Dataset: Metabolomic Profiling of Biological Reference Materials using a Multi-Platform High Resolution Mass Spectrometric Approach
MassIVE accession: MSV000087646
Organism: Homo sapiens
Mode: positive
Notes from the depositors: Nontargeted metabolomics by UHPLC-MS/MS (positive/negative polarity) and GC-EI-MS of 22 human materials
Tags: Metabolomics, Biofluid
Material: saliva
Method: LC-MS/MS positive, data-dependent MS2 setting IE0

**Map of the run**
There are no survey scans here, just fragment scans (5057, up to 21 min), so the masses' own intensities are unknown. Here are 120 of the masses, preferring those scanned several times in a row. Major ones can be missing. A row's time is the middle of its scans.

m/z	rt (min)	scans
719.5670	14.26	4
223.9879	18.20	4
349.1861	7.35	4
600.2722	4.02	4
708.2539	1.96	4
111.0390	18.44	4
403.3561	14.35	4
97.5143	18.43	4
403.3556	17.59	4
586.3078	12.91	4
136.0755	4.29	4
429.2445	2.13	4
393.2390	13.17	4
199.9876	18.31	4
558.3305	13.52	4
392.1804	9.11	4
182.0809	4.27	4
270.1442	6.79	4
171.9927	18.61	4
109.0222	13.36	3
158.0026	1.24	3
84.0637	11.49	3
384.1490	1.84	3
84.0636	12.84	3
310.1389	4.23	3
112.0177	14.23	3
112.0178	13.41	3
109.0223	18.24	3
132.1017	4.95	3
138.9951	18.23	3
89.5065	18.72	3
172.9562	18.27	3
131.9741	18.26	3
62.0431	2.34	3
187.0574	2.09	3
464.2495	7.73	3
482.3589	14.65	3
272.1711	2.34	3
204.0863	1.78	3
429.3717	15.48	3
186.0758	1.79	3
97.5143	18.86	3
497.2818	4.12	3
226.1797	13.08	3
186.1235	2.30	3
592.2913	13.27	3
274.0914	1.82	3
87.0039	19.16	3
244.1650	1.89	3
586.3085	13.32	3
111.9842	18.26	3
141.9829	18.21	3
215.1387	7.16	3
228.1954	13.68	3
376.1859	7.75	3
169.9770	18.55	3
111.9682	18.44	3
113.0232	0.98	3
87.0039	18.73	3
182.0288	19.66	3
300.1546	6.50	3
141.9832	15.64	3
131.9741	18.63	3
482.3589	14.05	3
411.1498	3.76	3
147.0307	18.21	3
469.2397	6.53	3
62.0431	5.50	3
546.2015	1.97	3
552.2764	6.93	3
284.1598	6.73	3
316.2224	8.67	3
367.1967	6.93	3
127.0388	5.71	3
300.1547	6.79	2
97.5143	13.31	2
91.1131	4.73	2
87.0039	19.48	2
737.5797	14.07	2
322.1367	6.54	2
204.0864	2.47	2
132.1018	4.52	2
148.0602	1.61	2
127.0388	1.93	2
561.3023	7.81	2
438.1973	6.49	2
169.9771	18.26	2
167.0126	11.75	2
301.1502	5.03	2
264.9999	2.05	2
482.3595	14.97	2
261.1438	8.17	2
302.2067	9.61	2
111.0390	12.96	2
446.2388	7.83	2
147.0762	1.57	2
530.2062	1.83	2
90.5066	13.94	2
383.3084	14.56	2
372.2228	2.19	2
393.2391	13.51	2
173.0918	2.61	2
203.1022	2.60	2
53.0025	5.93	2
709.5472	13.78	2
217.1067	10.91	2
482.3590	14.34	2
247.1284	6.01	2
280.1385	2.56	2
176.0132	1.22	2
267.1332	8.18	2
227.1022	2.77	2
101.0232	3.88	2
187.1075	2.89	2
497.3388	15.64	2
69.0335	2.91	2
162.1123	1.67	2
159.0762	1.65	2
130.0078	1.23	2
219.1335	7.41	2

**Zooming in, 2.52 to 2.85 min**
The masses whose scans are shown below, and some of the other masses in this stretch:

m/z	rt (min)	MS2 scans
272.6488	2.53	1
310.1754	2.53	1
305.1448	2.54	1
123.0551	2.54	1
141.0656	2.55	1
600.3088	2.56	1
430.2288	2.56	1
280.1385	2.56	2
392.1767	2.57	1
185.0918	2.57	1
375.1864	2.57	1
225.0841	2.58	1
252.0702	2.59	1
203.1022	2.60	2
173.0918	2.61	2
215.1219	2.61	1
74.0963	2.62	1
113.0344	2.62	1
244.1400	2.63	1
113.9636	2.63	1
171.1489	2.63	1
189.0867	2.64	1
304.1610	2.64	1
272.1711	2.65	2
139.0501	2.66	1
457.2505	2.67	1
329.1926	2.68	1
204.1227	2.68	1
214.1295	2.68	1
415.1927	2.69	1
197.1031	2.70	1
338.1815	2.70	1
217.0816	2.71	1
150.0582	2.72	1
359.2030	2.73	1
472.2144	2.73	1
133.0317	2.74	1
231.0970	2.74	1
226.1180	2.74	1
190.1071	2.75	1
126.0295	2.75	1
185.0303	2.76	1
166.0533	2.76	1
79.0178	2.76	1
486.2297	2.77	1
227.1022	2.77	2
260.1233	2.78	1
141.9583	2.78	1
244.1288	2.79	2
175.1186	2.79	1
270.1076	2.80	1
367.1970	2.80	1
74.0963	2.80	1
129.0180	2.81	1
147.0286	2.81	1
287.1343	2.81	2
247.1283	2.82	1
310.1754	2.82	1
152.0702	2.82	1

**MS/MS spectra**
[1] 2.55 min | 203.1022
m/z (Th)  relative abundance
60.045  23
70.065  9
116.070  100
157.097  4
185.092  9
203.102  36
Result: Ion formula C8H15N2O4+; adduct and structure open. (p = 1.00). Class: Carboxylic acids and derivatives.
Peaks:
60.045: C2H6NO+
70.065: C4H8N+
116.070: C5H10NO2+ loss of C3H5NO2
185.092: C8H13N2O3+ loss of H2O
203.102: precursor

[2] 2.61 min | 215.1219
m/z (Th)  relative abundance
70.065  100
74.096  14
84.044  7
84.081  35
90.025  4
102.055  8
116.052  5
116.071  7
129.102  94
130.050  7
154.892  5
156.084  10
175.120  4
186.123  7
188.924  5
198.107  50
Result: By mass alone: 129.102 C6H13N2O+, 84.081 C5H10N+, 84.044 C4H6NO+, 74.096 C4H12N+, 70.065 C4H8N+. Often a marker: 84.081 (lysine or pipecolate immonium), 70.065 (proline immonium); isomers are possible. No confident formula. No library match.

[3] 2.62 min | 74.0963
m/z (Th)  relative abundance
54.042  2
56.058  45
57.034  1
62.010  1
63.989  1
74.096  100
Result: Ion formula C4H12N+; adduct and structure open.

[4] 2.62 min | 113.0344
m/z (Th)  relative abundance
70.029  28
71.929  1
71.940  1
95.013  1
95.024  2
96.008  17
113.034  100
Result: Likely Uracil, O=c1cc[nH]c(=O)[nH]1 (C4H4N2O2, [M+H]+). (p = 0.79). Class: Diazines.
Peaks:
70.029: C3H4NO+ loss of HNCO
95.024: C4H3N2O+ loss of H2O
96.008: C4H2NO2+ loss of NH3
113.034: precursor
Possible structures for C4H4N2O2 [M+H]+ (probability):
Uracil, O=c1cc[nH]c(=O)[nH]1, p=0.79
none of these, p=0.21

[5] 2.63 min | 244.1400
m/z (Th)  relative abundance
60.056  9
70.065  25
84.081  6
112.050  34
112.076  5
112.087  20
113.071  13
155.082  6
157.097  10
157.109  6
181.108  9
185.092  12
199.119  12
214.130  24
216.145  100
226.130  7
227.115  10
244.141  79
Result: Ion formula C9H18N5O3+; adduct and structure open. (p = 0.94). Class: Carboxylic acids and derivatives.
Peaks:
70.065: C4H8N+
84.081: C5H10N+
112.050: C4H6N3O+
112.076: C6H10NO+
112.087: C5H10N3+
113.071: C5H9N2O+
155.082: C7H11N2O2+ loss of C2H7N3O
157.097: C7H13N2O2+ loss of C2H5N3O
157.109: C6H13N4O+ loss of C3H5NO2
181.108: C8H13N4O+ loss of CH5NO2
185.092: C8H13N2O3+ loss of CH5N3
199.119: C8H15N4O2+ loss of CH3NO
214.130: C8H16N5O2+ loss of CH2O
216.145: C8H18N5O2+ loss of CO
226.130: C9H16N5O2+ loss of H2O
244.141: precursor

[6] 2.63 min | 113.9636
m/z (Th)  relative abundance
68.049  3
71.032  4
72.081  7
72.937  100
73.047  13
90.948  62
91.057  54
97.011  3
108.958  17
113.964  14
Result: Reads as iron adduct ion (FeC2H4NO+). (p = 0.97)

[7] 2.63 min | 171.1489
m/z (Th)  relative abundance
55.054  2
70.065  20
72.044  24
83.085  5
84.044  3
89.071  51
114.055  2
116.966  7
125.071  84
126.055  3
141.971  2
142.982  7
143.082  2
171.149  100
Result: C9H19N2O+; most likely C9H18N2O as [M+H]+. No structure assigned. This scan alone may not settle the call. (p = 0.92).
Peaks:
70.065: C4H8N+
72.044: C3H6NO+ loss of C6H13N
83.085: C6H11+ loss of C3H8N2O
89.071: C3H9N2O+ loss of C6H10
171.149: precursor
Possible structures for C9H18N2O [M+H]+ (probability):
3-Cyclohexyl-1,1-dimethylurea, CN(C)C(=O)NC1CCCCC1, p=0.11
none of these, p=0.89

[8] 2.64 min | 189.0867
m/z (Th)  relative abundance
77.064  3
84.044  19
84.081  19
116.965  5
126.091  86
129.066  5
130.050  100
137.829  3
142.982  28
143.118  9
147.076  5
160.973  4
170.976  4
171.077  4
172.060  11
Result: C7H13N2O4+; most likely C7H12N2O4 as [M+H]+. No structure assigned. This scan alone may not settle the call. (p = 0.76).
Peaks:
84.044: C4H6NO+
84.081: C5H10N+
129.066: C5H9N2O2+ loss of C2H4O2
130.050: C5H8NO3+ loss of C2H5NO
147.076: C5H11N2O3+ loss of C2H2O
172.060: C7H10NO4+ loss of NH3

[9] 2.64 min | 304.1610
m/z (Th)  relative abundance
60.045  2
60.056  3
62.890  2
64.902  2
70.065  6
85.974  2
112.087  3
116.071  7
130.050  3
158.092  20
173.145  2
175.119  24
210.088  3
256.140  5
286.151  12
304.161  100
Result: C11H22N5O5+; most likely C11H21N5O5 as [M+H]+. No structure assigned. (p = 0.95). Class: Carboxylic acids and derivatives.
Peaks:
60.045: C2H6NO+
70.065: C4H8N+
112.087: C5H10N3+
116.071: C5H10NO2+
130.050: C5H8NO3+
158.092: C6H12N3O2+
175.119: C6H15N4O2+
210.088: C9H12N3O3+
256.140: C10H18N5O3+ loss of CH4O2
286.151: C11H20N5O4+ loss of H2O
304.161: precursor

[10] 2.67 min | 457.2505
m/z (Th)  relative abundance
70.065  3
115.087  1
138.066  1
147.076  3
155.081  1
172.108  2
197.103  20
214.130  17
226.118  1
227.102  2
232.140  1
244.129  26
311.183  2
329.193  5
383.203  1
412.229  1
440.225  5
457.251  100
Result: C18H33N8O6+; most likely C18H32N8O6 as [M+H]+. No structure assigned. (p = 1.00). Class: Polypeptides.
Peaks:
70.065: C4H8N+
147.076: C5H11N2O3+
155.081: C7H11N2O2+
172.108: C7H14N3O2+
197.103: C8H13N4O2+
214.130: C8H16N5O2+
227.102: C10H15N2O4+
244.129: C10H18N3O4+
311.183: C13H23N6O3+
329.193: C13H25N6O4+
412.229: C17H30N7O5+ loss of CH3NO
440.225: C18H30N7O6+ loss of NH3
457.251: precursor
Possible structures for C18H32N8O6 [M+H]+ (probability):
N=C(N)NCCCC(NC(=O)CN)C(=O)N1CCCC1C(=O)NC(CCC(N)=O)C(=O)O (in silico), p=0.14
none of these, p=0.86

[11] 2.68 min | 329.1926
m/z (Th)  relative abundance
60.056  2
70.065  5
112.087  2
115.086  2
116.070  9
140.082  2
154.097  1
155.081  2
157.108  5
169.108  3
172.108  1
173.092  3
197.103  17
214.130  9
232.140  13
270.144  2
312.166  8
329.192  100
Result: C13H25N6O4+; most likely C13H24N6O4 as [M+H]+. No structure assigned. (p = 1.00). Class: Polypeptides.
Peaks:
70.065: C4H8N+
112.087: C5H10N3+
115.086: C5H11N2O+
116.070: C5H10NO2+
140.082: C6H10N3O+
154.097: C7H12N3O+
155.081: C7H11N2O2+
157.108: C6H13N4O+
169.108: C7H13N4O+
172.108: C7H14N3O2+
173.092: C7H13N2O3+
197.103: C8H13N4O2+
214.130: C8H16N5O2+
232.140: C8H18N5O3+ loss of C5H7NO
270.144: C12H20N3O4+ loss of CH5N3
312.166: C13H22N5O4+ loss of NH3
329.192: precursor
Possible structures for C13H24N6O4 [M+H]+ (probability):
Arg-Gly-Pro, NC(N)=NCCCC(N)C(=O)NCC(=O)N1CCCC1C(=O)O, p=0.49
none of these, p=0.51

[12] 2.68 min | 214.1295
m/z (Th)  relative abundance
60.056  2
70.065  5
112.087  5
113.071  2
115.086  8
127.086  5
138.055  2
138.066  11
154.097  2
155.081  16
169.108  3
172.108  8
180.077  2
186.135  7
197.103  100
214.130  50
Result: Ion formula C8H16N5O2+; adduct and structure open. (p = 0.99).
Peaks:
70.065: C4H8N+
112.087: C5H10N3+
115.086: C5H11N2O+ loss of C3H5N3O
127.086: C6H11N2O+ loss of C2H5N3O
138.066: C6H8N3O+ loss of C2H8N2O
155.081: C7H11N2O2+ loss of CH5N3
172.108: C7H14N3O2+ loss of CH2N2
186.135: C7H16N5O+ loss of CO
197.103: C8H13N4O2+ loss of NH3
214.130: precursor

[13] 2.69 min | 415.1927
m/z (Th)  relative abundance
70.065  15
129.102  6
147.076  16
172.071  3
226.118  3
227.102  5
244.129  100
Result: C16H27N6O7+; most likely C16H26N6O7 as [M+H]+. No structure assigned. (p = 1.00). Class: Polypeptides.
Peaks:
70.065: C4H8N+
129.102: C6H13N2O+
147.076: C5H11N2O3+
227.102: C10H15N2O4+
244.129: C10H18N3O4+
Possible structures for C16H26N6O7 [M+H]+ (probability):
NCC(=O)NC(CC(N)=O)C(=O)N1CCCC1C(=O)NC(CCC(N)=O)C(=O)O (in silico), p=0.11
NC(=O)CCC(NC(=O)C1CCCN1C(=O)CNC(=O)C(N)CC(N)=O)C(=O)O (in silico), p=0.06
none of these, p=0.83

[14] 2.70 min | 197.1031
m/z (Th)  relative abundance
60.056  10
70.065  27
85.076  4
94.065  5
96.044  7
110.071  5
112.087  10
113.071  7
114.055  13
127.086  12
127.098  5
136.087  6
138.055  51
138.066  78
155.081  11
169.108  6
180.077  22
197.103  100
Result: Best ion formula, uncertain: C8H13N4O2+. (p = 0.84).
Peaks:
70.065: C4H8N+
85.076: C4H9N2+
94.065: C6H8N+
96.044: C5H6NO+
110.071: C5H8N3+ loss of C3H5NO2
112.087: C5H10N3+ loss of C3H3NO2
113.071: C5H9N2O+ loss of C3H4N2O
114.055: C5H8NO2+ loss of C3H5N3
127.086: C6H11N2O+ loss of C2H2N2O
127.098: C5H11N4+ loss of C3H2O2
136.087: C7H10N3+ loss of CH3NO2
138.055: C7H8NO2+ loss of CH5N3
138.066: C6H8N3O+ loss of C2H5NO
155.081: C7H11N2O2+ loss of CH2N2
169.108: C7H13N4O+ loss of CO
180.077: C8H10N3O2+ loss of NH3
197.103: precursor

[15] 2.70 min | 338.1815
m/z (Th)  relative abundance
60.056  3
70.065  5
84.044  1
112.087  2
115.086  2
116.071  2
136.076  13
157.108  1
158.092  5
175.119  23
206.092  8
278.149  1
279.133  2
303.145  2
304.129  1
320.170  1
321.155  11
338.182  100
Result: [M+H]+ of C15H23N5O4; probably Kyotorphin, N=C(N)NCCCC(NC(=O)C(N)Cc1ccc(O)cc1)C(=O)O or a near isomer. (p = 0.79). Class: Carboxylic acids and derivatives.
Peaks:
70.065: C4H8N+
112.087: C5H10N3+
115.086: C5H11N2O+
116.071: C5H10NO2+
136.076: C8H10NO+
157.108: C6H13N4O+
158.092: C6H12N3O2+
175.119: C6H15N4O2+
206.092: C10H12N3O2+
278.149: C14H20N3O3+ loss of CH4N2O
279.133: C14H19N2O4+ loss of CH5N3
303.145: C15H19N4O3+ loss of H2O + NH3
321.155: C15H21N4O4+ loss of NH3
338.182: precursor

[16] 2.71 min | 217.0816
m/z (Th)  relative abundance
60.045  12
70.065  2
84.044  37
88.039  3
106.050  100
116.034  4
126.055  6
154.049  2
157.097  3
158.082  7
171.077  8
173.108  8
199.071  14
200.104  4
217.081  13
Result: [M+H]+ of C8H12N2O5; a weak lead is O=C1CCC(C(=O)NC(CO)C(=O)O)N1 or something close to it. (p = 0.52). Class: Carboxylic acids and derivatives.
Peaks:
60.045: C2H6NO+
84.044: C4H6NO+
106.050: C3H8NO3+
126.055: C6H8NO2+ loss of C2H5NO3
158.082: C7H12NO3+ loss of CHNO2
171.077: C7H11N2O3+ loss of CH2O2
199.071: C8H11N2O4+ loss of H2O
217.081: precursor

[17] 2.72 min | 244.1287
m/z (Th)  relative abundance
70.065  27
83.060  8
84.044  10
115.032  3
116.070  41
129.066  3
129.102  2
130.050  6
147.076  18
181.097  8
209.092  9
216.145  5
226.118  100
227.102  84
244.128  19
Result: Ion formula C10H18N3O4+; adduct and structure open. (p = 1.00). Class: Carboxylic acids and derivatives.
Peaks:
70.065: C4H8N+
83.060: C4H7N2+
84.044: C4H6NO+
116.070: C5H10NO2+
130.050: C5H8NO3+
147.076: C5H11N2O3+ loss of C5H7NO
181.097: C9H13N2O2+ loss of CH5NO2
209.092: C10H13N2O3+ loss of H2O + NH3
226.118: C10H16N3O3+ loss of H2O
227.102: C10H15N2O4+ loss of NH3
244.128: precursor

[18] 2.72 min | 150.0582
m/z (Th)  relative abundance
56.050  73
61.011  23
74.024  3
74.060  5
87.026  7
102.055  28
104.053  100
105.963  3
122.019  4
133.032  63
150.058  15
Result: C5H11NO2S, seen as [M+H]+. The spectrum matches Methionine, CSCCC(N)C(=O)O (MSI level 2). (Organic acids and derivatives / Carboxylic acids and derivatives).
Peaks:
56.050: C3H6N+ loss of C2H6O2S
61.011: C2H5S+ loss of C3H7NO2
74.024: C2H4NO2+ loss of C3H8S
74.060: C3H8NO+ loss of C2H4OS
87.026: C4H7S+ loss of CH5NO2
102.055: C4H8NO2+ loss of CH4S
104.053: C4H10NS+ loss of CH2O2
133.032: C5H9O2S+ loss of NH3
150.058: precursor

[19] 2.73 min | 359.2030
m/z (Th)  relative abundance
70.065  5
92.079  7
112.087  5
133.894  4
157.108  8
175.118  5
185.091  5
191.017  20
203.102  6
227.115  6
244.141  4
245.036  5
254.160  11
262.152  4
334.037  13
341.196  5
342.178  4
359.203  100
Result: By mass alone: 157.108 C6H13N4O+, 112.087 C5H10N3+, 70.065 C4H8N+. Often a marker: 70.065 (proline immonium); isomers are possible. No confident formula. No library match.

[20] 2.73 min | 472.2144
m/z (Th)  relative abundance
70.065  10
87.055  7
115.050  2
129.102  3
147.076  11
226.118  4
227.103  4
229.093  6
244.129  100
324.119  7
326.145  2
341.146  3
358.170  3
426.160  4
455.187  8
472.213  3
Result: C18H30N7O8+; most likely C18H29N7O8 as [M+H]+. No structure assigned. (p = 0.80). Class: Polypeptides.
Peaks:
70.065: C4H8N+
87.055: C3H7N2O+
147.076: C5H11N2O3+
226.118: C10H16N3O3+
229.093: C8H13N4O4+
244.129: C10H18N3O4+
324.119: C14H18N3O6+
455.187: C18H27N6O8+ loss of NH3
472.213: precursor
Possible structures for C18H29N7O8 [M+H]+ (probability):
NC(=O)CCC(NC(=O)C1CCCN1C(=O)C(CC(N)=O)NC(=O)C(N)CC(N)=O)C(=O)O (in silico), p=0.07
NCC(=O)NCC(=O)NC(CC(N)=O)C(=O)N1CCCC1C(=O)NC(CCC(N)=O)C(=O)O (in silico), p=0.07
none of these, p=0.86

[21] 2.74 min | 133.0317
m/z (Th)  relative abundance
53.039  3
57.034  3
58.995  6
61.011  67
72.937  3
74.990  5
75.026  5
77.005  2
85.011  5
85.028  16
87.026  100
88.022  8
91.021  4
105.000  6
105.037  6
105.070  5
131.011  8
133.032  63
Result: Comes out with scan 18, and together they fit one molecule, C5H11NO2S, as [M+H]+ there and [M+H-NH3]+ here. So this ion is probably C5H9O2S+.
Peaks:
58.995: C2H3S+ loss of C3H6O2
61.011: C2H5S+ loss of C3H4O2
74.990: C2H3OS+ loss of C3H6O
75.026: C3H7S+ loss of C2H2O2
85.011: C4H5S+ loss of CH4O2
85.028: C4H5O2+ loss of CH4S
87.026: C4H7S+ loss of CH2O2
105.000: C3H5O2S+ loss of C2H4
105.037: C4H9OS+ loss of CO
133.032: precursor
Possible structures for C5H8O2S [M+H]+ (probability):
3-methylsulfanyloxolan-2-one, CSC1CCOC1=O, p=0.42
none of these, p=0.58

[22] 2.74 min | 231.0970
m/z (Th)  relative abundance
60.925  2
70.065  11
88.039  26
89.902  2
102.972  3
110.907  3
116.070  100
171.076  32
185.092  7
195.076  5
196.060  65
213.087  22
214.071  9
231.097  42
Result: [M+H]+ of C9H14N2O5; probably Aspartyl-proline, NC(CC(=O)O)C(=O)N1CCCC1C(=O)O or a near isomer. (p = 0.71). Class: Carboxylic acids and derivatives.
Peaks:
70.065: C4H8N+
88.039: C3H6NO2+
116.070: C5H10NO2+
171.076: C7H11N2O3+ loss of C2H4O2
185.092: C8H13N2O3+ loss of CH2O2
195.076: C9H11N2O3+ loss of 2 H2O
196.060: C9H10NO4+ loss of H2O + NH3
213.087: C9H13N2O4+ loss of H2O
214.071: C9H12NO5+ loss of NH3
231.097: precursor

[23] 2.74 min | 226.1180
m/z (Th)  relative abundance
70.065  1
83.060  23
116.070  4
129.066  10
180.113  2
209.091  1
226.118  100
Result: Ion formula C10H16N3O3+; adduct and structure open. (p = 1.00). Class: Carboxylic acids and derivatives.
Peaks:
83.060: C4H7N2+
116.070: C5H10NO2+
129.066: C5H9N2O2+ loss of C5H7NO
180.113: C9H14N3O+ loss of CH2O2
226.118: precursor

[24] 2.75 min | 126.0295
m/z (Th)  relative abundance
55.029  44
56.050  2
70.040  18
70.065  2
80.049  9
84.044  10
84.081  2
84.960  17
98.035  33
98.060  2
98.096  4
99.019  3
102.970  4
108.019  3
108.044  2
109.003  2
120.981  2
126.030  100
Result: C4H4N3O2+; most likely C4H3N3O2 as [M+H]+. No structure assigned. This scan alone may not settle the call. (p = 0.92).
Peaks:
55.029: C2H3N2+ loss of C2HNO2
98.035: C3H4N3O+ loss of CO
99.019: C3H3N2O2+ loss of HCN
108.019: C4H2N3O+ loss of H2O
126.030: precursor
Possible structures for C4H3N3O2 [M+H]+ (probability):
5-iminopyrimidine-2,4-dione, N=C1C=NC(=O)NC1=O, p=0.10
NC1=NC(=O)C(=O)N=C1 (in silico), p=0.03
O=c1[nH]c2conc2[nH]1 (in silico), p=0.03
4,6-dihydroimidazo[4,5-d][1,3]oxazol-5-one, O=c1[nH]c2ncoc2[nH]1, p=0.03
none of these, p=0.81

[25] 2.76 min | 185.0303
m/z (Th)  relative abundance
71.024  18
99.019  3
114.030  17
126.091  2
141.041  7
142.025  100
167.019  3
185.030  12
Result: C5H5N4O4+; most likely C5H4N4O4 as [M+H]+. No structure assigned. (p = 0.97). Class: Imidazopyrimidines.
Peaks:
71.024: C2H3N2O+
114.030: C3H4N3O2+ loss of C2HNO2
141.041: C4H5N4O2+ loss of CO2
142.025: C4H4N3O3+ loss of HNCO
185.030: precursor
Possible structures for C5H4N4O4 [M+H]+ (probability):
5-Hydroxyisourate, O=C1N=C(O)C2(O)NC(O)=NC2=N1, p=0.36
1,3,6,8-Tetraazaspiro[4.4]nonane-2,4,7,9-tetrone, O=C1NC(=O)C2(N1)NC(=O)NC2=O, p=0.22
4-hydroxy-3,9-dihydropurine-2,6,8-trione, O=C1N=C2C(=O)NC(=O)NC2(O)N1, p=0.10
O=C1NC(=O)C23NC(=O)NC2(N1)O3, p=0.07
8,8-dihydroxy-3H-purine-2,6-dione, O=c1[nH]c(=O)c2c([nH]1)=NC(O)(O)N=2, p=0.07
none of these, p=0.18

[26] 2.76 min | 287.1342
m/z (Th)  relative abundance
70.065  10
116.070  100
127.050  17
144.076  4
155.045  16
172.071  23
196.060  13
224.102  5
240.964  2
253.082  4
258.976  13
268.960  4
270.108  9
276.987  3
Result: [M+H]+ of C11H18N4O5; a weak lead is Gly-Asn-Pro, NCC(=O)NC(CC(N)=O)C(=O)N1CCCC1C(=O)O or something close to it. (p = 0.56).
Peaks:
70.065: C4H8N+
116.070: C5H10NO2+
127.050: C5H7N2O2+
155.045: C6H7N2O3+
172.071: C6H10N3O3+
196.060: C9H10NO4+ loss of C2H9N3O
224.102: C10H14N3O3+ loss of CH5NO2
270.108: C11H16N3O5+ loss of NH3

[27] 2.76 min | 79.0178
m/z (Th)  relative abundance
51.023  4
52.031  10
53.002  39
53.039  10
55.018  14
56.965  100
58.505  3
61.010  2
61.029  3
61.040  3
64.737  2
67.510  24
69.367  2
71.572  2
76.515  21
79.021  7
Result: Ion formula C5H3O+; adduct and structure open. This ion alone may not settle the call.

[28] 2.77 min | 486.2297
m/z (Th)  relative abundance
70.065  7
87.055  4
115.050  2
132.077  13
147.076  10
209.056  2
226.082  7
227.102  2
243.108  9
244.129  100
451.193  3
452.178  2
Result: C19H32N7O8+; most likely C19H31N7O8 as [M+H]+. No structure assigned. (p = 0.99). Class: Polypeptides.
Peaks:
70.065: C4H8N+
132.077: C4H10N3O2+
147.076: C5H11N2O3+
226.082: C9H12N3O4+
243.108: C9H15N4O4+
244.129: C10H18N3O4+
Possible structures for C19H31N7O8 [M+H]+ (probability):
NC(=O)CCC(NC(=O)C1CCCN1C(=O)C(CCC(N)=O)NC(=O)C(N)CC(N)=O)C(=O)O (in silico), p=0.18
none of these, p=0.82

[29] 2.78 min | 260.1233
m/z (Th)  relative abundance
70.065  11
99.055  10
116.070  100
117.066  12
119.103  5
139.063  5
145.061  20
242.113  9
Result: C10H18N3O5+; most likely C10H17N3O5 as [M+H]+. No structure assigned. (p = 0.98).
Peaks:
70.065: C4H8N+
99.055: C4H7N2O+
116.070: C5H10NO2+
117.066: C4H9N2O2+
145.061: C5H9N2O3+
242.113: C10H16N3O4+ loss of H2O
Possible structures for C10H17N3O5 [M+H]+ (probability):
Ser-Gly-Pro, NC(CO)C(=O)NCC(=O)N1CCCC1C(=O)O, p=0.43
Gly-Ser-Pro, NCC(=O)NC(CO)C(=O)N1CCCC1C(=O)O, p=0.25
none of these, p=0.32

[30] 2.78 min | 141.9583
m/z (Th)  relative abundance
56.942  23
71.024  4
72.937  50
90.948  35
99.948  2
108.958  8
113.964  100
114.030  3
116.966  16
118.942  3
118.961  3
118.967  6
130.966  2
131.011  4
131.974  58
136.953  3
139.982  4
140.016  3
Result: Reads as inorganic or metal-containing ion. (p = 0.80)

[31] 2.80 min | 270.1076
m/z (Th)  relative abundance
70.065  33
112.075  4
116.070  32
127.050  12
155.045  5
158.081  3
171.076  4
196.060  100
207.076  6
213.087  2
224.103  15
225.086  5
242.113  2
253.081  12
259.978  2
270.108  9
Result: Appears at about the same time as scan 26, and the two masses fit one molecule, C11H18N4O5, as [M+H]+ there and [M+H-NH3]+ here. That would make the ion C11H16N3O5+.
Peaks:
70.065: C4H8N+
116.070: C5H10NO2+
127.050: C5H7N2O2+
155.045: C6H7N2O3+
196.060: C9H10NO4+ loss of C2H6N2O
207.076: C10H11N2O3+ loss of CH5NO2
224.103: C10H14N3O3+ loss of CH2O2
225.086: C10H13N2O4+ loss of CH3NO
253.081: C11H13N2O5+ loss of NH3
270.108: precursor

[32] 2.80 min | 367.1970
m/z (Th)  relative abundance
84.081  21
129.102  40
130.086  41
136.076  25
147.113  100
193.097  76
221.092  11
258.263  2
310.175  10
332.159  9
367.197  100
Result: C17H27N4O5+; most likely C17H26N4O5 as [M+H]+. No structure assigned. (p = 0.95). Class: Polypeptides.
Peaks:
84.081: C5H10N+
129.102: C6H13N2O+
130.086: C6H12NO2+
136.076: C8H10NO+
147.113: C6H15N2O2+
193.097: C10H13N2O2+
221.092: C11H13N2O3+
310.175: C15H24N3O4+ loss of C2H3NO
332.159: C17H22N3O4+ loss of H2O + NH3
367.197: precursor
Possible structures for C17H26N4O5 [M+H]+ (probability):
Gly-Tyr-Lys, NCCCCC(NC(=O)C(Cc1ccc(O)cc1)NC(=O)CN)C(=O)O, p=0.48
tyrosylglycyllysine, NCCCCC(NC(=O)CNC(=O)C(N)Cc1ccc(O)cc1)C(=O)O, p=0.05
none of these, p=0.47

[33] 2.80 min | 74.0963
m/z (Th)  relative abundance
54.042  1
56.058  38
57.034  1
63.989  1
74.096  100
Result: Ion formula C4H12N+; adduct and structure open.

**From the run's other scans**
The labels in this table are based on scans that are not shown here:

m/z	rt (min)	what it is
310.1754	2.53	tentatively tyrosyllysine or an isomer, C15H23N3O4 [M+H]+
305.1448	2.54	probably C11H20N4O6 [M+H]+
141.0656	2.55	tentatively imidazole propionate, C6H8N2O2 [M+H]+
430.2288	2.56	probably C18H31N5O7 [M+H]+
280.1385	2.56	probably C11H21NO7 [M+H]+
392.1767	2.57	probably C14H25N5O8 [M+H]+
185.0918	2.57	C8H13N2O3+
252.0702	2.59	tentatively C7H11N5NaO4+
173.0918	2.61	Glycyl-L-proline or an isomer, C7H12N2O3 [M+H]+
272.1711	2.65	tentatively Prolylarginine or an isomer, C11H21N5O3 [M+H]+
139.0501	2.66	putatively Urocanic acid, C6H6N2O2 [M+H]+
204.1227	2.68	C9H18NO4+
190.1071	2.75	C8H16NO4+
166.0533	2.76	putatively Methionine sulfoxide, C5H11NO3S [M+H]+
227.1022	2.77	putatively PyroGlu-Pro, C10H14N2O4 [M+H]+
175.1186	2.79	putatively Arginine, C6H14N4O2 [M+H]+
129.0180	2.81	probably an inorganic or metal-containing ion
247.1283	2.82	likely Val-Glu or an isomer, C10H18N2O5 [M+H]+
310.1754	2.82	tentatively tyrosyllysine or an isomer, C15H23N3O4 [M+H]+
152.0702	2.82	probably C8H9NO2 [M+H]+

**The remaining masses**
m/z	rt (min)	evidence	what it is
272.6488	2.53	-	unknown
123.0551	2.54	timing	probably [M+H-H2O]+ of the molecule that gives 141.0656 (tentatively imidazole propionate)
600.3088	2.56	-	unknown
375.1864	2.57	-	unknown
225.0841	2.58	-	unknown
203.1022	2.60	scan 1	C8H15N2O4+
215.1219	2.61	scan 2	unknown
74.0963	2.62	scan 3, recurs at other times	probably C4H12N+ (perhaps background, or a peak's tail)
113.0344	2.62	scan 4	likely Uracil, C4H4N2O2 [M+H]+
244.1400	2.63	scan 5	C9H18N5O3+
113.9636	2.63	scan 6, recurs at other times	probably an iron adduct ion (perhaps background, or a peak's tail)
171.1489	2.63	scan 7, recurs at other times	probably C9H18N2O [M+H]+ (perhaps background, or a peak's tail)
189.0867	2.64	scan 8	probably C7H12N2O4 [M+H]+
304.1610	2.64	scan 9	probably C11H21N5O5 [M+H]+
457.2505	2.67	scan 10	probably C18H32N8O6 [M+H]+
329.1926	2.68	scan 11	probably C13H24N6O4 [M+H]+
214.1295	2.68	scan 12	C8H16N5O2+
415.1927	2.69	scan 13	probably C16H26N6O7 [M+H]+
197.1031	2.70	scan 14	tentatively C8H13N4O2+
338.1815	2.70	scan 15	likely Kyotorphin or an isomer, C15H23N5O4 [M+H]+
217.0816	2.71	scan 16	tentatively O=C1CCC(C(=O)NC(CO)C(=O)O)N1 or an isomer, C8H12N2O5 [M+H]+
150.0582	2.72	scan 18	putatively Methionine, C5H11NO2S [M+H]+
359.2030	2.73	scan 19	unknown
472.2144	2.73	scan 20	probably C18H29N7O8 [M+H]+
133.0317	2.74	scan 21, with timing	probably [M+H-NH3]+ of the molecule that gives 150.0582 (putatively Methionine)
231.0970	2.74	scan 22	likely Aspartyl-proline or an isomer, C9H14N2O5 [M+H]+
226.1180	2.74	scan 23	C10H16N3O3+
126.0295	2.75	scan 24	probably C4H3N3O2 [M+H]+
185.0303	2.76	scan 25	probably C5H4N4O4 [M+H]+
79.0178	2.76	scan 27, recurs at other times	probably C5H3O+ (perhaps background, or a peak's tail)
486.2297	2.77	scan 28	probably C19H31N7O8 [M+H]+
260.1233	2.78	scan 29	probably C10H17N3O5 [M+H]+
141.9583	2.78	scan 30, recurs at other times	probably an inorganic or metal-containing ion (perhaps background, or a peak's tail)
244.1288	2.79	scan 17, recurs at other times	C10H18N3O4+ (perhaps background, or a peak's tail)
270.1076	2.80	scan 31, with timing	probably [M+H-NH3]+ of the molecule that gives 287.1343 (tentatively Gly-Asn-Pro or an isomer)
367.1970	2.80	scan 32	probably C17H26N4O5 [M+H]+
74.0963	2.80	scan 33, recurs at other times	probably C4H12N+ (perhaps background, or a peak's tail)
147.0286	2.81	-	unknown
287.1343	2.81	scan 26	tentatively Gly-Asn-Pro or an isomer, C11H18N4O5 [M+H]+

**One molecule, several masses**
- At 2.55 min, 2 masses probably come from one molecule, tentatively imidazole propionate (C6H8N2O2): 141.0656 [M+H]+ and 123.0551 [M+H-H2O]+.
- At 2.72 min, 2 masses probably come from one molecule, putatively Methionine (C5H11NO2S): 150.0582 [M+H]+ and 133.0317 [M+H-NH3]+.
- At 2.81 min, 2 masses probably come from one molecule, tentatively Gly-Asn-Pro or an isomer (C11H18N4O5): 287.1343 [M+H]+ and 270.1076 [M+H-NH3]+.